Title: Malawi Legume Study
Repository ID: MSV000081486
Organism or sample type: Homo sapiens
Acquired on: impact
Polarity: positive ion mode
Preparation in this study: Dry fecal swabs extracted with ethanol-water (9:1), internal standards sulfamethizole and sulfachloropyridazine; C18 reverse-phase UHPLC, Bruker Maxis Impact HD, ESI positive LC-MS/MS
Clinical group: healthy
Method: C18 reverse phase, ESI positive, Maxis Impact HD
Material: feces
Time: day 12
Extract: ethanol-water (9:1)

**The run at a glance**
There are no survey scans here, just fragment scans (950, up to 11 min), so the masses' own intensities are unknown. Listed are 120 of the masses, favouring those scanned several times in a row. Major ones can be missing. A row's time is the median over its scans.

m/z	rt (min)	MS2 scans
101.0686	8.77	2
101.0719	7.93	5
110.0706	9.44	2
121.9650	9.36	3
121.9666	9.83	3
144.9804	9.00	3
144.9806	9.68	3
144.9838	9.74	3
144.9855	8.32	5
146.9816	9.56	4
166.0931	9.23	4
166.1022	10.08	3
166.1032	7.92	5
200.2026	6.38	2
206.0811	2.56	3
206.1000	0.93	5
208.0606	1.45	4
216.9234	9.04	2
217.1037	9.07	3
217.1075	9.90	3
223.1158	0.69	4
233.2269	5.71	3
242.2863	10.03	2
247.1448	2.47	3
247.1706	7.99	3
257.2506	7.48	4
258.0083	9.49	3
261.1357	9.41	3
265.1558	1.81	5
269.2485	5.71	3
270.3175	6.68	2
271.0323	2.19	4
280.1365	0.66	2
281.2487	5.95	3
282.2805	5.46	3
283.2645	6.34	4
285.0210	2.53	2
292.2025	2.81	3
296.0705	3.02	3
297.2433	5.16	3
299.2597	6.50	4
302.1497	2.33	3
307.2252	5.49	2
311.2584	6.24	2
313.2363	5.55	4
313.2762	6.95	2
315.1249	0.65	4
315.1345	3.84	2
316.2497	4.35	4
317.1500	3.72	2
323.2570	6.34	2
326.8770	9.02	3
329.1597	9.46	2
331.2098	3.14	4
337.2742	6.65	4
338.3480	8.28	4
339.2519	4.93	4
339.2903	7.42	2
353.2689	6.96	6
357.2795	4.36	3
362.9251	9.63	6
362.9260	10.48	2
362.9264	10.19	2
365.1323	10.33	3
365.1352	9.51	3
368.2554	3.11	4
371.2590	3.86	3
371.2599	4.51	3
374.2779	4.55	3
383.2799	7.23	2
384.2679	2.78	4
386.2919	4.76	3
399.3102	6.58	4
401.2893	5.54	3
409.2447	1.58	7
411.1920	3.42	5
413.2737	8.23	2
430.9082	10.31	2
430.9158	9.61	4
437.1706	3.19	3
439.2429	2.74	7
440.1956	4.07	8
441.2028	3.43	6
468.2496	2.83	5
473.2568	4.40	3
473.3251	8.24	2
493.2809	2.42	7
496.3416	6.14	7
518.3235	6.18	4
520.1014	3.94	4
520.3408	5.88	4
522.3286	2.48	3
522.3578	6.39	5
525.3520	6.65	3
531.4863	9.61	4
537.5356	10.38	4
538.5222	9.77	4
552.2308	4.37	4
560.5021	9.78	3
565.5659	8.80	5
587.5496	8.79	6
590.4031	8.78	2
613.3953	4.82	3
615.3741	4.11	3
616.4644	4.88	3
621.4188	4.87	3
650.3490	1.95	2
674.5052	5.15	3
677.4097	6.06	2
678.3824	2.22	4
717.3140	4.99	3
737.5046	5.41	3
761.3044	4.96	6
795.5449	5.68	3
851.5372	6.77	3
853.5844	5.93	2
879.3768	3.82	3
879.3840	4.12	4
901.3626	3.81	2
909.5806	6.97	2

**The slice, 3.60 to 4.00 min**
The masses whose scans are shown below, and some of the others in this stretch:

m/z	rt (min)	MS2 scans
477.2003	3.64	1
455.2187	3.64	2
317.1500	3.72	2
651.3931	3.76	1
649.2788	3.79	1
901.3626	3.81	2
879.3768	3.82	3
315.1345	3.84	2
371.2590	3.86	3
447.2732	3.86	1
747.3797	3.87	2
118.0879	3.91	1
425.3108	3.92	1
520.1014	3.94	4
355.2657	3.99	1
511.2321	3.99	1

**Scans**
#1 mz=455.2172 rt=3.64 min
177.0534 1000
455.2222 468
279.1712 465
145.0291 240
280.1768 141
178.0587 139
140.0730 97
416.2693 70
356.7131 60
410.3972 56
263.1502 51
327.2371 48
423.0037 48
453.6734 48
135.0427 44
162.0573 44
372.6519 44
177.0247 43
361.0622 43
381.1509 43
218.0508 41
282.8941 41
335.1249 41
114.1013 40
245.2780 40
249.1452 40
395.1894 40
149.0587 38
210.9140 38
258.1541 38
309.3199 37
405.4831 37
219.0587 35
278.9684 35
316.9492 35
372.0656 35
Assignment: The ion is C25H31N2O6+. This scan alone may not settle the call.

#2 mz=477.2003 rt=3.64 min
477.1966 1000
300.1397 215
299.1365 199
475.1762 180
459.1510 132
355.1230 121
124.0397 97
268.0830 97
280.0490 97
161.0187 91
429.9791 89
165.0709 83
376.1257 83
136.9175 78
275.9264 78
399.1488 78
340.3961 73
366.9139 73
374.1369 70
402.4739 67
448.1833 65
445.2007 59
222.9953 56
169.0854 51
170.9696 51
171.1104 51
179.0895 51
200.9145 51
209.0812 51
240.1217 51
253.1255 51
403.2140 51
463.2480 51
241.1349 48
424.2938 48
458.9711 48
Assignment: C25H30N2NaO6+; most likely C25H30N2O6 as [M+Na]+. No structure assigned. Another ion of the same compound would help confirm this.

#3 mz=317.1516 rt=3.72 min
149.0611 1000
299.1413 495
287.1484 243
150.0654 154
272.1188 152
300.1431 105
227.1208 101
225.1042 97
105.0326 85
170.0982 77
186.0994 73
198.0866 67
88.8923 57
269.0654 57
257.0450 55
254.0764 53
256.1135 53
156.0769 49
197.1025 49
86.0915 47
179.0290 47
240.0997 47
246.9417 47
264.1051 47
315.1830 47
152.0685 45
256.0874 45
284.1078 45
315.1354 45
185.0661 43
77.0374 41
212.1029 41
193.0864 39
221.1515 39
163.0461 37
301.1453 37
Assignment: Precursor loses H2O to 299.1413. C17H21N2O4+; most likely C17H20N2O4 as [M+H]+. No structure assigned. This scan alone may not settle the call.

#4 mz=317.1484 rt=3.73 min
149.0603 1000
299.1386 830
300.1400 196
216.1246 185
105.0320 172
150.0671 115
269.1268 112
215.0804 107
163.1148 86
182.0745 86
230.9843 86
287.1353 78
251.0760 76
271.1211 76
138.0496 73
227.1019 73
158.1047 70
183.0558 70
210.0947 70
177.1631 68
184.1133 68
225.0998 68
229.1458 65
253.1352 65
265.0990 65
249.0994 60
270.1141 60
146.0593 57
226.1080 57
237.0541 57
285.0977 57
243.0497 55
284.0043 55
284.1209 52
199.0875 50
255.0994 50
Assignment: Precursor loses H2O to 299.1386. C17H21N2O4+; most likely C17H20N2O4 as [M+H]+. No structure assigned. This scan alone may not settle the call.

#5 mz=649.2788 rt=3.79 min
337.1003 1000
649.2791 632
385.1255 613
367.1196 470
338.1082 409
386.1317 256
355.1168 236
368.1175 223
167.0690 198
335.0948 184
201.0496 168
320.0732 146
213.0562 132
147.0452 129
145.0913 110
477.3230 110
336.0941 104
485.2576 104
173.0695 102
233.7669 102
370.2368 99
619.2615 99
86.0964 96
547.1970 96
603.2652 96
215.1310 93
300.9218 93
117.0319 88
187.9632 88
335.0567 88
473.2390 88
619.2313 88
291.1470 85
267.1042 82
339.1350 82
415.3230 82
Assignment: C35H41N2O10+; most likely C35H40N2O10 as [M+H]+. No structure assigned. This scan alone may not settle the call.

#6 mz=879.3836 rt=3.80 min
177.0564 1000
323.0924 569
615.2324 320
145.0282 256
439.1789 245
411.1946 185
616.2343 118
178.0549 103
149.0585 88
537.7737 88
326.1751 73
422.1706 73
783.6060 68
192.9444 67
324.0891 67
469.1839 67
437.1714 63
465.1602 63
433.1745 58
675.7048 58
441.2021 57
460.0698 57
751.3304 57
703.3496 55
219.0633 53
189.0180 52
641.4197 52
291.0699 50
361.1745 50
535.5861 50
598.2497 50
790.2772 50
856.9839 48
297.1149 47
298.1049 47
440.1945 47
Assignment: Tentative composition C48H55N4O12+. This scan alone may not settle the call.

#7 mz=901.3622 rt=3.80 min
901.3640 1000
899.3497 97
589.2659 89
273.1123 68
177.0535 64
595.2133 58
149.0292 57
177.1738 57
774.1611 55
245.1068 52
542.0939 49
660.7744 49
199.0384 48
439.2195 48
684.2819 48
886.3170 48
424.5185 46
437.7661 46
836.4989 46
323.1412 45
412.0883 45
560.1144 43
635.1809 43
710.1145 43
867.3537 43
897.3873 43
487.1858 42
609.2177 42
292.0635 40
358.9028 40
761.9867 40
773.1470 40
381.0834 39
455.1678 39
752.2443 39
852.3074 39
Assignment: Tentative composition C48H54N4NaO12+. Another ion of the same compound would help confirm this.

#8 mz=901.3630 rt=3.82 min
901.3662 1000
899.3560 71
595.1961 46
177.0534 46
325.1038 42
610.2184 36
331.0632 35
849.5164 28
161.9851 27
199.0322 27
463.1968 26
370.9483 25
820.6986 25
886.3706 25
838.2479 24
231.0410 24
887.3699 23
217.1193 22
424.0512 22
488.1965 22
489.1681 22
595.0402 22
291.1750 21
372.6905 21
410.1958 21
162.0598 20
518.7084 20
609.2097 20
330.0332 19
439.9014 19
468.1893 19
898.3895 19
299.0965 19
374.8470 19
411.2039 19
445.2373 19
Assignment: Tentative composition C48H54N4NaO12+. Another ion of the same compound would help confirm this.

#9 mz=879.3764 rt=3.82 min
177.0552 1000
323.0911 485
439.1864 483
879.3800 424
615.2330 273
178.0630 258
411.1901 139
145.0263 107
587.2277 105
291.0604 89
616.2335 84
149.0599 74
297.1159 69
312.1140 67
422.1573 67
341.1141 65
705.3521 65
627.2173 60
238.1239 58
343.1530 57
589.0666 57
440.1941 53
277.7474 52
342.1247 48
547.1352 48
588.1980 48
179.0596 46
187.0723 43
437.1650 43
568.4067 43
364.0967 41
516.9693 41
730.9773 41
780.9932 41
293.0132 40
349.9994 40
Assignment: Tentative composition C48H55N4O12+.

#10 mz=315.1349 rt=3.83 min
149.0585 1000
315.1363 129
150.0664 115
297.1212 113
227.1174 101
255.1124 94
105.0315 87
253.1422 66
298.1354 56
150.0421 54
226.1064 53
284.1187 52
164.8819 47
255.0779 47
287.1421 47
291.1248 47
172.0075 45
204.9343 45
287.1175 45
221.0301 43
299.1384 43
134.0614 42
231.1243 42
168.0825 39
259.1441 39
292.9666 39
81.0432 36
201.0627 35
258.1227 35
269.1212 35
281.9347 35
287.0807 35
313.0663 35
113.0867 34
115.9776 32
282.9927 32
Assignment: Tentative composition C17H19N2O4+. This scan alone may not settle the call.

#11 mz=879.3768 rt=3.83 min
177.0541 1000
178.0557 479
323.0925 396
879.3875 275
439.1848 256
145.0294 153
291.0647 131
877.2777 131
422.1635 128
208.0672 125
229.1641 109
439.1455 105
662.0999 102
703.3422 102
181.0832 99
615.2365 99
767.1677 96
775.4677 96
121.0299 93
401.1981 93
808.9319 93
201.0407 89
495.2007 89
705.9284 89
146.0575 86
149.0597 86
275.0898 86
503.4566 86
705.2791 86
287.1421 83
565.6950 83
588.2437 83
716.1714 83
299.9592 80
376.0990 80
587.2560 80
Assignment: Precursor loses C6H8O6 to 703.3422. Tentative composition C48H55N4O12+. This scan alone may not settle the call.

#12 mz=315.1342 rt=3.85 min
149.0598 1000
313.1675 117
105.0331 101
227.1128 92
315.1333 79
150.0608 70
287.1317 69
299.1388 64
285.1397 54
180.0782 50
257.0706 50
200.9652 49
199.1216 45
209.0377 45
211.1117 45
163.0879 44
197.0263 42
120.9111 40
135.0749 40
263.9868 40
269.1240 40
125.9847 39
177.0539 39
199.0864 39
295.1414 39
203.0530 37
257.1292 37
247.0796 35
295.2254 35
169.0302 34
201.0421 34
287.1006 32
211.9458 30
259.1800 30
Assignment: C17H19N2O4+; most likely C17H18N2O4 as [M+H]+. No structure assigned.

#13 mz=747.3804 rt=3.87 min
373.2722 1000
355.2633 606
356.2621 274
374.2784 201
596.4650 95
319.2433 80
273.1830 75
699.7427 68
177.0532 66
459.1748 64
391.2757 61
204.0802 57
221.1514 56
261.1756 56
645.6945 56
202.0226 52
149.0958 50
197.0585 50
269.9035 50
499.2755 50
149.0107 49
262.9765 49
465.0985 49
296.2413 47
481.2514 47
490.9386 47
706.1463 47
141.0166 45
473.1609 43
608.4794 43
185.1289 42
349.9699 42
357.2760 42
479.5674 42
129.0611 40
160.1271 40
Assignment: C36H59O16+; most likely C36H58O16 as [M+H]+. No structure assigned.

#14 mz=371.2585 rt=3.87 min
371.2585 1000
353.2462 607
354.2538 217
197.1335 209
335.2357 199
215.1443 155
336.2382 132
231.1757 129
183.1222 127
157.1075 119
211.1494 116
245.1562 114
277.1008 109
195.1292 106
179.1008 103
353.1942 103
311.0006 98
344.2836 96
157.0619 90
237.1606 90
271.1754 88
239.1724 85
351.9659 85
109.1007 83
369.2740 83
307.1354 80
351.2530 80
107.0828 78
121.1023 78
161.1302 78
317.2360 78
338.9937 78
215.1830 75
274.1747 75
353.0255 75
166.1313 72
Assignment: Precursor loses H2O to 353.2462, 2 H2O to 335.2357. The ion is C24H35O3+.

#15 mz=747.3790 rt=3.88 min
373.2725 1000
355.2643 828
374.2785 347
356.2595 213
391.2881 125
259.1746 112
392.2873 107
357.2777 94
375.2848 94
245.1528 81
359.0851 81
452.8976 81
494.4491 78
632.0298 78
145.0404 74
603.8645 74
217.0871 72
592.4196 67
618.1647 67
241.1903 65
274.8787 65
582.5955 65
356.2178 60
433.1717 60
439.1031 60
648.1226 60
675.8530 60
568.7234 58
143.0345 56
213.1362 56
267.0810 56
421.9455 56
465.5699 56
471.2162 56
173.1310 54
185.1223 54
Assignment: C36H59O16+; most likely C36H58O16 as [M+H]+. No structure assigned.

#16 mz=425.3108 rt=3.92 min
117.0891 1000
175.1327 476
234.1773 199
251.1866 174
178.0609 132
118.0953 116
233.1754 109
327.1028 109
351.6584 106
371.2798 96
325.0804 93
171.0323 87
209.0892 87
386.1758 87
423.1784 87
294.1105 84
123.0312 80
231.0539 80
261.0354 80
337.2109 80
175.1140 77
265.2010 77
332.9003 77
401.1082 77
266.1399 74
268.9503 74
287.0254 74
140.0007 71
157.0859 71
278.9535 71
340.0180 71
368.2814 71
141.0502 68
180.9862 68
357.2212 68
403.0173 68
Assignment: Tentative composition C21H45O8+. Some main peaks are unassigned, so the spectrum may be mixed.

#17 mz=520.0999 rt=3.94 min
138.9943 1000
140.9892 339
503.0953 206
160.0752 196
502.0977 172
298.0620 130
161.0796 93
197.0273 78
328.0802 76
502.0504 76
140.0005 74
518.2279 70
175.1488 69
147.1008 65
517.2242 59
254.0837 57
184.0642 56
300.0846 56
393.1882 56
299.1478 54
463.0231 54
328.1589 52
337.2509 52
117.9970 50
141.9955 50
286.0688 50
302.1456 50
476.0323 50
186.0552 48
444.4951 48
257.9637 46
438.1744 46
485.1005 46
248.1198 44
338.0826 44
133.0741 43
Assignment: Tentative composition C24H23ClNO10+.
Structure candidates for C24H22ClNO10 [M+H]+, most likely first:
Cc1c(CC(=O)O)c2cc(OC3OC(C(=O)O)C(O)C(O)C3O)ccc2n1C(=O)c1ccc(Cl)cc1 (in silico) (9%)
Cc1c(CC(=O)OC2OC(C(=O)O)C(O)C(O)C2O)c2cc(O)ccc2n1C(=O)c1ccc(Cl)cc1 (in silico) (4%)
none of these (87%)

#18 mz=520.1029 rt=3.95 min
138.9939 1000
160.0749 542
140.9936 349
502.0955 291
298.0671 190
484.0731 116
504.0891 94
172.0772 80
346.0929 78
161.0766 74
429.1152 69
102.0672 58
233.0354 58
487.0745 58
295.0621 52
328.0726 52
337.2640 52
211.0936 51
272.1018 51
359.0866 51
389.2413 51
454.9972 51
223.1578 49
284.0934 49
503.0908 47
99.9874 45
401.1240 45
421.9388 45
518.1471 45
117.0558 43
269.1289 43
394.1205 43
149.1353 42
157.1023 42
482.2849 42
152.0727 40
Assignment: Precursor loses H2O to 502.0955. Tentative composition C24H23ClNO10+.
Structure candidates for C24H22ClNO10 [M+H]+, most likely first:
Cc1c(CC(=O)OC2OC(C(=O)O)C(O)C(O)C2O)c2cc(O)ccc2n1C(=O)c1ccc(Cl)cc1 (in silico) (10%)
COc1ccc2c(c1)c(CC(=O)OC1OC(C(=O)O)C(O)C(O)C1O)cn2C(=O)c1ccc(Cl)cc1 (6%)
none of these (84%)

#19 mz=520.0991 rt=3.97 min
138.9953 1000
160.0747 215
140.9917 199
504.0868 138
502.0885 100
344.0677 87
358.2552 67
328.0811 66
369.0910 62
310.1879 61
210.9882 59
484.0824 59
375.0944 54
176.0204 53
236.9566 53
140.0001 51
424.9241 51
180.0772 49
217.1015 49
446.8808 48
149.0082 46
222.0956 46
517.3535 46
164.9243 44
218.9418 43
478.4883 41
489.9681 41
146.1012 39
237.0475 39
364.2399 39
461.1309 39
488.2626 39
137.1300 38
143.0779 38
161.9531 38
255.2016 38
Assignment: Precursor loses H2O to 502.0885. Formula candidates: C19H20F2N3O12+ 0.20.

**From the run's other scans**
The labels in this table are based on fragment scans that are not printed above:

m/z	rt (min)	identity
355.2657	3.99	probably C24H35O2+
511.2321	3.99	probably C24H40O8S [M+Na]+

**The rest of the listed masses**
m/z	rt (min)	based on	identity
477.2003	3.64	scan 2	probably C25H30N2O6 [M+Na]+
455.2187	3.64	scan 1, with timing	probably [M+H]+ of the molecule that gives 477.2003 (C25H30N2O6)
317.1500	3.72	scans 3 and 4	probably C17H20N2O4 [M+H]+
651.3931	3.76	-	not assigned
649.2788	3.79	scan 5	probably C35H40N2O10 [M+H]+
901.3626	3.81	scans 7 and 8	tentatively C48H54N4NaO12+
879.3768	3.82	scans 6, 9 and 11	tentatively C48H55N4O12+
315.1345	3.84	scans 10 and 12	probably C17H18N2O4 [M+H]+
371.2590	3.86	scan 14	probably C24H35O3+
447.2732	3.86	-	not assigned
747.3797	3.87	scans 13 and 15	probably C36H58O16 [M+H]+
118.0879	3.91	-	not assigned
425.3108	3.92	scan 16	tentatively C21H45O8+ (the spectrum may be mixed)
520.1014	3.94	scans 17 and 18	tentatively C24H23ClNO10+

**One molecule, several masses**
- At 3.64 min, 2 masses probably come from one molecule, C25H30N2O6: 477.2003 [M+Na]+ and 455.2187 [M+H]+.